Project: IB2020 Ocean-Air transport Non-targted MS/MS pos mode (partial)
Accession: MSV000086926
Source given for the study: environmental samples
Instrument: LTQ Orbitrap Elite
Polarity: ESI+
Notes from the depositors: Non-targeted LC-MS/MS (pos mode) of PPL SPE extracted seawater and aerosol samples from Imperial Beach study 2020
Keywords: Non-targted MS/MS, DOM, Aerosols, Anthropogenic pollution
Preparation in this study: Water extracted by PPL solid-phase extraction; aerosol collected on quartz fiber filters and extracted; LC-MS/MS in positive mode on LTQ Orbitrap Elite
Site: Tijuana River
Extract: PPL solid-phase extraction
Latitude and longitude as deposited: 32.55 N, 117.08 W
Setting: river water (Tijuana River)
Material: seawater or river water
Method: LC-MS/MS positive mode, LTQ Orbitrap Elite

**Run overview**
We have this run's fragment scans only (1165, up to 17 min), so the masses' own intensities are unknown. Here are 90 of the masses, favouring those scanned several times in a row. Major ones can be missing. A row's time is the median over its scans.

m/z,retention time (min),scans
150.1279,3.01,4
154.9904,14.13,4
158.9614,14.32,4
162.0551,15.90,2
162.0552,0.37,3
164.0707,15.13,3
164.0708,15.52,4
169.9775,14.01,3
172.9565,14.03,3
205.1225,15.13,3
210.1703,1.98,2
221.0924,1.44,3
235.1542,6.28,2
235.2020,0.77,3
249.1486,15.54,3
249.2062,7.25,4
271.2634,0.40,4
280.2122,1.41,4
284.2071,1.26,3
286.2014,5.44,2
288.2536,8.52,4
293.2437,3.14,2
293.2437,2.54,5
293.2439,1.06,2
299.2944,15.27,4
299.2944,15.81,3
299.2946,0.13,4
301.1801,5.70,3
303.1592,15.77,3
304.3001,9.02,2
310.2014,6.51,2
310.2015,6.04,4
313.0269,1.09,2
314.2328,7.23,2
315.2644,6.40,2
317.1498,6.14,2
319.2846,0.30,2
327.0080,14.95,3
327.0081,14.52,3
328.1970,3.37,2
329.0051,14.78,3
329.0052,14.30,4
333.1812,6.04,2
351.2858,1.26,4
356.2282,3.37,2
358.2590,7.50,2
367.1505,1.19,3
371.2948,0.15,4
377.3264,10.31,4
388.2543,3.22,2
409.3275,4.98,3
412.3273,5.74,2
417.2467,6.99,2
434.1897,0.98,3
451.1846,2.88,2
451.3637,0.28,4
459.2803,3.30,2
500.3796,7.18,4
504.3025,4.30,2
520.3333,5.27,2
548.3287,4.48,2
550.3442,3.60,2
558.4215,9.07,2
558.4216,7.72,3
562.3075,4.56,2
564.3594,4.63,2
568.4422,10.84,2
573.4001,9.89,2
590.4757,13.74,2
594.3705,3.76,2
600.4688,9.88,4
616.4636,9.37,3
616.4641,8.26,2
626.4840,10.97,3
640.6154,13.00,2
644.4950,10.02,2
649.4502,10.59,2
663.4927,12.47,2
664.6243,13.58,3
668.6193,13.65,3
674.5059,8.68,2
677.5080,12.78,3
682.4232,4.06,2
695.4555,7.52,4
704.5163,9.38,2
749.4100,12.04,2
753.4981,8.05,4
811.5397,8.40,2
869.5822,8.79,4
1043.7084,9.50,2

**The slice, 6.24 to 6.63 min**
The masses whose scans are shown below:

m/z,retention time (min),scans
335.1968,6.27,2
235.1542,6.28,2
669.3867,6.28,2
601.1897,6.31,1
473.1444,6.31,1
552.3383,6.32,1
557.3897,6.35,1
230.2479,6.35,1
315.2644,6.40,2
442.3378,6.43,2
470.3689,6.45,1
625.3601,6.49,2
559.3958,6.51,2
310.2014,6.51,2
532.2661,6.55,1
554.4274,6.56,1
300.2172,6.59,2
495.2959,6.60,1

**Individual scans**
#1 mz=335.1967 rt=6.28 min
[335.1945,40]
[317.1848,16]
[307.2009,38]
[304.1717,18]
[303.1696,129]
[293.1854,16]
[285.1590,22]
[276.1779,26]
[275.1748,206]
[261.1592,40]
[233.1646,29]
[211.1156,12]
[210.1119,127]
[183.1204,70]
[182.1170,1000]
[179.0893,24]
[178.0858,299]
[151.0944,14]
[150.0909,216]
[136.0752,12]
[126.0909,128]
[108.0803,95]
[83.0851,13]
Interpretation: Ion formula C18H27N2O4+; adduct and structure open.
Fragment ions:
  108.0803 C7H10N+
  126.0909 C7H12NO+
  150.0909 C9H12NO+
  178.0858 C10H12NO2+
  182.1170 C10H16NO2+
  210.1119 C11H16NO3+
  261.1592 C15H21N2O2+ (loss of C3H6O2)
  275.1748 C16H23N2O2+ (loss of C2H4O2)
  303.1696 C17H23N2O3+ (loss of CH4O)
  335.1945 C18H27N2O4+ precursor

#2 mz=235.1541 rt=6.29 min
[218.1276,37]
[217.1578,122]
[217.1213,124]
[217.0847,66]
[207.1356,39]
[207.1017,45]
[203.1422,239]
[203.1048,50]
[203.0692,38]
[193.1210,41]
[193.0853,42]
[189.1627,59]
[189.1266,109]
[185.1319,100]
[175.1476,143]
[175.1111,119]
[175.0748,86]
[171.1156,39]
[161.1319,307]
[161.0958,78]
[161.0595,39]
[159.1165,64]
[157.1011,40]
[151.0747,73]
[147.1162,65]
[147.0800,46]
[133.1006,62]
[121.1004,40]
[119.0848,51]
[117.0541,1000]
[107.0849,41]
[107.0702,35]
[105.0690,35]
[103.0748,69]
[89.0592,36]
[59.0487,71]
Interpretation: Ion C11H23O5+, likely [M+H]+ of C11H22O5; structure open.

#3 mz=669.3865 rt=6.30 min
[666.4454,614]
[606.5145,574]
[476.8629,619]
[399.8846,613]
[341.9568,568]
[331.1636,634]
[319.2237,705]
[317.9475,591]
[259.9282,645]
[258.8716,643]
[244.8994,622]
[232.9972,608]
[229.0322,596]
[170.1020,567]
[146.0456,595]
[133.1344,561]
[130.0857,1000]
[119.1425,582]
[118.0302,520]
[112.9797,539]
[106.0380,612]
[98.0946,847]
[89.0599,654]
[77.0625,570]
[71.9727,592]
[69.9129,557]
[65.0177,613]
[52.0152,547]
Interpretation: Ion formula probably C36H53N4O8+. This scan alone may not settle the call.

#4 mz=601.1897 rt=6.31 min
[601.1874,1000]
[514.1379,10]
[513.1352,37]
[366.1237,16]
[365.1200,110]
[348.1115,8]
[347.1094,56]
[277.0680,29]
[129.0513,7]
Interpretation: Likely O=C(OCCOCCO)c1ccccc1C(=O)OCCOCCOC(=O)c1ccccc1C(=O)OCCOCCO (C28H34O13, [M+Na]+).
Candidates for C28H34O13 [M+Na]+, with the chance of each:
  O=C(OCCOCCO)c1ccccc1C(=O)OCCOCCOC(=O)c1ccccc1C(=O)OCCOCCO 72%
  something else 28%
Fragment ions:
  129.0513 C4H10NaO3+
  277.0680 C12H14NaO6+
  347.1094 C16H20NaO7+
  365.1200 C16H22NaO8+
  601.1874 C28H34NaO13+ precursor

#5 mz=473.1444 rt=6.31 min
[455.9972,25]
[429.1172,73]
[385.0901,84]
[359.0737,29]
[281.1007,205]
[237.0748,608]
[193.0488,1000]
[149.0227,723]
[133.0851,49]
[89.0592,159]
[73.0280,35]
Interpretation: Ion formula probably C24H25O10+.
Fragment ions:
  89.0592 C4H9O2+
  133.0851 C6H13O3+
  149.0227 C8H5O3+
  193.0488 C10H9O4+
  237.0748 C12H13O5+
  281.1007 C14H17O6+
  385.0901 C20H17O8+ (loss of C4H8O2)
  429.1172 C22H21O9+ (loss of C2H4O)

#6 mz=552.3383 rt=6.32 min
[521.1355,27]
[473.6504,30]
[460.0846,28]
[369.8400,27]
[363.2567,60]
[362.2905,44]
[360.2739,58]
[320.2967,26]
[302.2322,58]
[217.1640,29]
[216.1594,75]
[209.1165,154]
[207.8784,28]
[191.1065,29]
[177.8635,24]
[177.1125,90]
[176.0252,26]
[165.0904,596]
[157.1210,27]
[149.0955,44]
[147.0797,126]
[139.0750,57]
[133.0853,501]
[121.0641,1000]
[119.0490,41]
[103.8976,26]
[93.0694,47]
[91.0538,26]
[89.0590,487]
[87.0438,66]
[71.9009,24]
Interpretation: Likely OCCOCCOCCOCCOCCOCCOCCOCCOCCOCCOc1ccccc1 (C26H46O11, [M+NH4]+).
Candidates for C26H46O11 [M+NH4]+, with the chance of each:
  OCCOCCOCCOCCOCCOCCOCCOCCOCCOCCOc1ccccc1 73%
  something else 27%
Fragment ions:
  87.0438 C4H7O2+
  89.0590 C4H9O2+ (*CCOCCO)
  93.0694 C7H9+
  119.0490 C8H7O+
  121.0641 C8H9O+ (*CCOc1ccccc1)
  133.0853 C6H13O3+ (*CCOCCOCCO)
  139.0750 C8H11O2+ (*OCCOc1ccccc1)
  147.0797 C10H11O+
  149.0955 C10H13O+
  165.0904 C10H13O2+ (*CCOCCOc1ccccc1)
  209.1165 C12H17O3+ (*CCOCCOCCOc1ccccc1)
  216.1594 C11H22NO3+
  302.2322 C16H32NO4+
  360.2739 C19H38NO5+

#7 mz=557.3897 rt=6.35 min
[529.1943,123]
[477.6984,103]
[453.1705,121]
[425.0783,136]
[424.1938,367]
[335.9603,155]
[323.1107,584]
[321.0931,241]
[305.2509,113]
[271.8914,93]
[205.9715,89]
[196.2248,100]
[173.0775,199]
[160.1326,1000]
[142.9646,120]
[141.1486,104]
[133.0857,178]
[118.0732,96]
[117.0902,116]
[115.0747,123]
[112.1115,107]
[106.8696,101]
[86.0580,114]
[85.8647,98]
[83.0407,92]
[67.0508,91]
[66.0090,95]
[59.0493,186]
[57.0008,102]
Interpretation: Ion formula C27H57O11+; adduct and structure open. This scan alone may not settle the call.

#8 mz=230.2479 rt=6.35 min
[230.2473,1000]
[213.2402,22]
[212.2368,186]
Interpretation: Ion C14H32NO+, likely [M+H]+ of C14H31NO; structure open.
Fragment ions:
  212.2368 C14H30N+ (loss of H2O)
  230.2473 C14H32NO+ precursor

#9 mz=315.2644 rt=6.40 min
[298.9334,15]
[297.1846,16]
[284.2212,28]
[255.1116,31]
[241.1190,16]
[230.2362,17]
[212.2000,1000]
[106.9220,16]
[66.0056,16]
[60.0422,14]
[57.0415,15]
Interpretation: Likely 2-[3-(decanoylamino)propyl-dimethylazaniumyl]acetate, CCCCCCCCCC(=O)NCCC[N+](C)(C)CC(=O)[O-] (C17H34N2O3, [M+H]+).
Candidates for C17H34N2O3 [M+H]+, with the chance of each:
  2-[3-(decanoylamino)propyl-dimethylazaniumyl]acetate, CCCCCCCCCC(=O)NCCC[N+](C)(C)CC(=O)[O-] 71%
  something else 29%
Fragment ions:
  212.2000 C13H26NO+ (*CCCNC(=O)CCCCCCCCC)

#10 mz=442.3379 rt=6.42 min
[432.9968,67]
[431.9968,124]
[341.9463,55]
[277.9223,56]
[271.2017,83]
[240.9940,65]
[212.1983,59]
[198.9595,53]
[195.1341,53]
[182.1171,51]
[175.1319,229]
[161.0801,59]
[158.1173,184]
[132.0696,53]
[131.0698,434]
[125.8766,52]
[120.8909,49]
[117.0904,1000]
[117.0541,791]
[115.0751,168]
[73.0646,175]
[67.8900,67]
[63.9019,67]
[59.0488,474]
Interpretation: [M+NH4]+ of C21H44O8; best candidate, uncertain: PPG (7), CC(O)COC(C)COC(C)COC(C)COC(C)COC(C)COC(C)CO.
Candidates for C21H44O8 [M+NH4]+, with the chance of each:
  PPG (7), CC(O)COC(C)COC(C)COC(C)COC(C)COC(C)COC(C)CO 63%
  something else 37%
Fragment ions:
  59.0488 C3H7O+
  73.0646 C4H9O+
  115.0751 C6H11O2+
  117.0541 C5H9O3+
  117.0904 C6H13O2+
  131.0698 C6H11O3+
  158.1173 C8H16NO2+
  161.0801 C7H13O4+
  175.1319 C9H19O3+
  182.1171 C10H16NO2+

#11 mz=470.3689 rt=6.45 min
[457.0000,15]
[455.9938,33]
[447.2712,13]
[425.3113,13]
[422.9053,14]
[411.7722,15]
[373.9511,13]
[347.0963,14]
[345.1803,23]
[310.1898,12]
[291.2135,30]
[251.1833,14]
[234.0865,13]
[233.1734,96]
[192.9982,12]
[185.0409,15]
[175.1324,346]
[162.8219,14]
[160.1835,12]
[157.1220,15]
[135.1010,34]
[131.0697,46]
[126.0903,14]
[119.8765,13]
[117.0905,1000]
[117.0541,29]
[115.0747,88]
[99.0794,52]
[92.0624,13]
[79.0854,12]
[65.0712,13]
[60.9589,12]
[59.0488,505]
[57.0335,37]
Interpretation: Ion C23H52NO8+, likely [M+NH4]+ of C23H48O8; structure open.
Candidates for C23H48O8 [M+NH4]+, with the chance of each:
  CCOCC(C)OCC(C)OCC(C)OCC(C)OCC(C)OCC(C)OCC(C)O 19%
  CCOC(C)COC(C)COC(C)COC(C)COC(C)COC(C)COC(C)CO 18%
  something else 63%
Fragment ions:
  59.0488 C3H7O+
  99.0794 C6H11O+
  115.0747 C6H11O2+
  117.0905 C6H13O2+
  131.0697 C6H11O3+
  175.1324 C9H19O3+
  233.1734 C12H25O4+

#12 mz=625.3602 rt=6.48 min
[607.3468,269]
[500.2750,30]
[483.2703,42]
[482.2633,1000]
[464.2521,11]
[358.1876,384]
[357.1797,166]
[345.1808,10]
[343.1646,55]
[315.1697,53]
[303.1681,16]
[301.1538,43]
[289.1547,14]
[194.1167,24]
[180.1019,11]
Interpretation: Ion C34H49N4O7+, likely [M+H]+ of C34H48N4O7; structure open.
Fragment ions:
  301.1538 C17H21N2O3+
  315.1697 C18H23N2O3+
  343.1646 C19H23N2O4+
  357.1797 C20H25N2O4+
  358.1876 C20H26N2O4+•
  482.2633 C27H36N3O5+
  607.3468 C34H47N4O6+ (loss of H2O)

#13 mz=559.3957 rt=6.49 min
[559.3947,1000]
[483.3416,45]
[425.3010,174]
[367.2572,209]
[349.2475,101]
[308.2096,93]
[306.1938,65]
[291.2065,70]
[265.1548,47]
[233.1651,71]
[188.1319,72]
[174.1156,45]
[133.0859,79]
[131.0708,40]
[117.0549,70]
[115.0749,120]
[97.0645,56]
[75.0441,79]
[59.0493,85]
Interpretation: Fragments with one fitting formula: 133.0859 C6H13O3+, 115.0749 C6H11O2+, 97.0645 C6H9O+, 75.0441 C3H7O2+, 59.0493 C3H7O+. Possible markers: 133.0859 (polyethylene glycol unit).

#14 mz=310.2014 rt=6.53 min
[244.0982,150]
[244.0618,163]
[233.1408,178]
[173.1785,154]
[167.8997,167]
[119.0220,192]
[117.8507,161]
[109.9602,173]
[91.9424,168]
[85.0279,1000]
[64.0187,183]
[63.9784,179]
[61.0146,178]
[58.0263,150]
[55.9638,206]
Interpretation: Ion formula probably C17H28NO4+.
Fragment ions:
  64.0187 C4H2N+
  85.0279 C4H5O2+
  233.1408 C14H19NO2+•

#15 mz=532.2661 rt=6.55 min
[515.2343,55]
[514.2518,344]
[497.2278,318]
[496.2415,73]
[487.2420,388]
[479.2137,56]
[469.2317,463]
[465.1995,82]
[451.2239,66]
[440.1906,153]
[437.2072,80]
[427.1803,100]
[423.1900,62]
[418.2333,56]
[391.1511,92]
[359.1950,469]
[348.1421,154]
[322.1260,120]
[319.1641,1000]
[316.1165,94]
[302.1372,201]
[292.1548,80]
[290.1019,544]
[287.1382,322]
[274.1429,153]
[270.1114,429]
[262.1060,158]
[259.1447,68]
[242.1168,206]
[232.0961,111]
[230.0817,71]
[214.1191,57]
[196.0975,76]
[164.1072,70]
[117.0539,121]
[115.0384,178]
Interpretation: Ion C27H38N3O8+, likely [M+H]+ of C27H37N3O8; structure open.
Fragment ions:
  115.0384 C5H7O3+
  117.0539 C5H9O3+
  164.1072 C10H14NO+
  232.0961 C13H14NO3+
  242.1168 C15H16NO2+
  262.1060 C14H16NO4+
  270.1114 C16H16NO3+
  274.1429 C16H20NO3+
  287.1382 C16H19N2O3+
  290.1019 C15H16NO5+
  302.1372 C17H20NO4+
  316.1165 C17H18NO5+
  319.1641 C17H23N2O4+
  322.1260 C16H20NO6+
  348.1421 C18H22NO6+
  359.1950 C20H27N2O4+
  391.1511 C24H23O5+
  423.1900 C24H27N2O5+
  440.1906 C24H28N2O6+•
  465.1995 C26H29N2O6+
  469.2317 C26H33N2O6+ (loss of CH5NO2)
  479.2137 C27H31N2O6+ (loss of 2 H2O + NH3)
  487.2420 C26H35N2O7+ (loss of CH3NO)
  496.2415 C27H34N3O6+ (loss of 2 H2O)
  497.2278 C27H33N2O7+ (loss of H2O + NH3)
  514.2518 C27H36N3O7+ (loss of H2O)

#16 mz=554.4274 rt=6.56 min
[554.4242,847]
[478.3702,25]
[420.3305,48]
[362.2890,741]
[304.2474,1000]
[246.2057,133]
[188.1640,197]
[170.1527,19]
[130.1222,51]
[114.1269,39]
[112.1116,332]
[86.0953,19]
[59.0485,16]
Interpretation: Ranked ion formulas (unconfirmed): C28H60NO9+ 0.81. Assuming C28H60NO9+: fragment formulas: 420.3305 C22H46NO6+, 362.2890 C19H40NO5+, 304.2474 C16H34NO4+, 246.2057 C13H28NO3+, 188.1640 C10H22NO2+.

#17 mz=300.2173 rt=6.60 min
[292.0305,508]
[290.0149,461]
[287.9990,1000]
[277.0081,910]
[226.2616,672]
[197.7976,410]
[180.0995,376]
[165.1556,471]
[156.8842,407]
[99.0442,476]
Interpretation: Ion formula C16H30NO4+; adduct and structure open. This scan alone may not settle the call.

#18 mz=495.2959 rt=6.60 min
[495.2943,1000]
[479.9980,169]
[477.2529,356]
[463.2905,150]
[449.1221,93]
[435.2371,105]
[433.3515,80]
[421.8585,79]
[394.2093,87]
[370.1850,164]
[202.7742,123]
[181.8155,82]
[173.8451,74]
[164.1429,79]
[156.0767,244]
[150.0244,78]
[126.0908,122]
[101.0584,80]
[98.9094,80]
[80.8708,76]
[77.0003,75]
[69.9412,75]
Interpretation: Ion formula probably C27H43O8+. This scan alone may not settle the call.

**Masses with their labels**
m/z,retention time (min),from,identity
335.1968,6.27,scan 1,C18H27N2O4+
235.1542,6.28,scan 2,probably C11H22O5 [M+H]+
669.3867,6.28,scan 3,tentatively C36H53N4O8+
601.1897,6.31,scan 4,"likely O=C(OCCOCCO)c1ccccc1C(=O)OCCOCCOC(=O)c1ccccc1C(=O)OCCOCCO, C28H34O13 [M+Na]+, usually a lab contaminant"
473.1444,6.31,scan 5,tentatively C24H25O10+
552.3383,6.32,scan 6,"likely OCCOCCOCCOCCOCCOCCOCCOCCOCCOCCOc1ccccc1, C26H46O11 [M+NH4]+, usually a lab contaminant"
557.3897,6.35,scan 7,probably C27H57O11+
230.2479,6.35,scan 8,probably C14H31NO [M+H]+
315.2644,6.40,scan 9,"likely 2-[3-(decanoylamino)propyl-dimethylazaniumyl]acetate, C17H34N2O3 [M+H]+, usually a lab contaminant"
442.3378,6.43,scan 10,"tentatively PPG (7), C21H44O8 [M+NH4]+, usually a lab contaminant"
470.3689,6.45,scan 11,probably C23H48O8 [M+NH4]+
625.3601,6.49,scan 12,probably C34H48N4O7 [M+H]+
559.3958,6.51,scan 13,not assigned
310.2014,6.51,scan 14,tentatively C17H28NO4+
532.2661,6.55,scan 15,probably C27H37N3O8 [M+H]+
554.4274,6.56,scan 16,not assigned
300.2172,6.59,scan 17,probably C16H30NO4+
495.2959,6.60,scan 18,tentatively C27H43O8+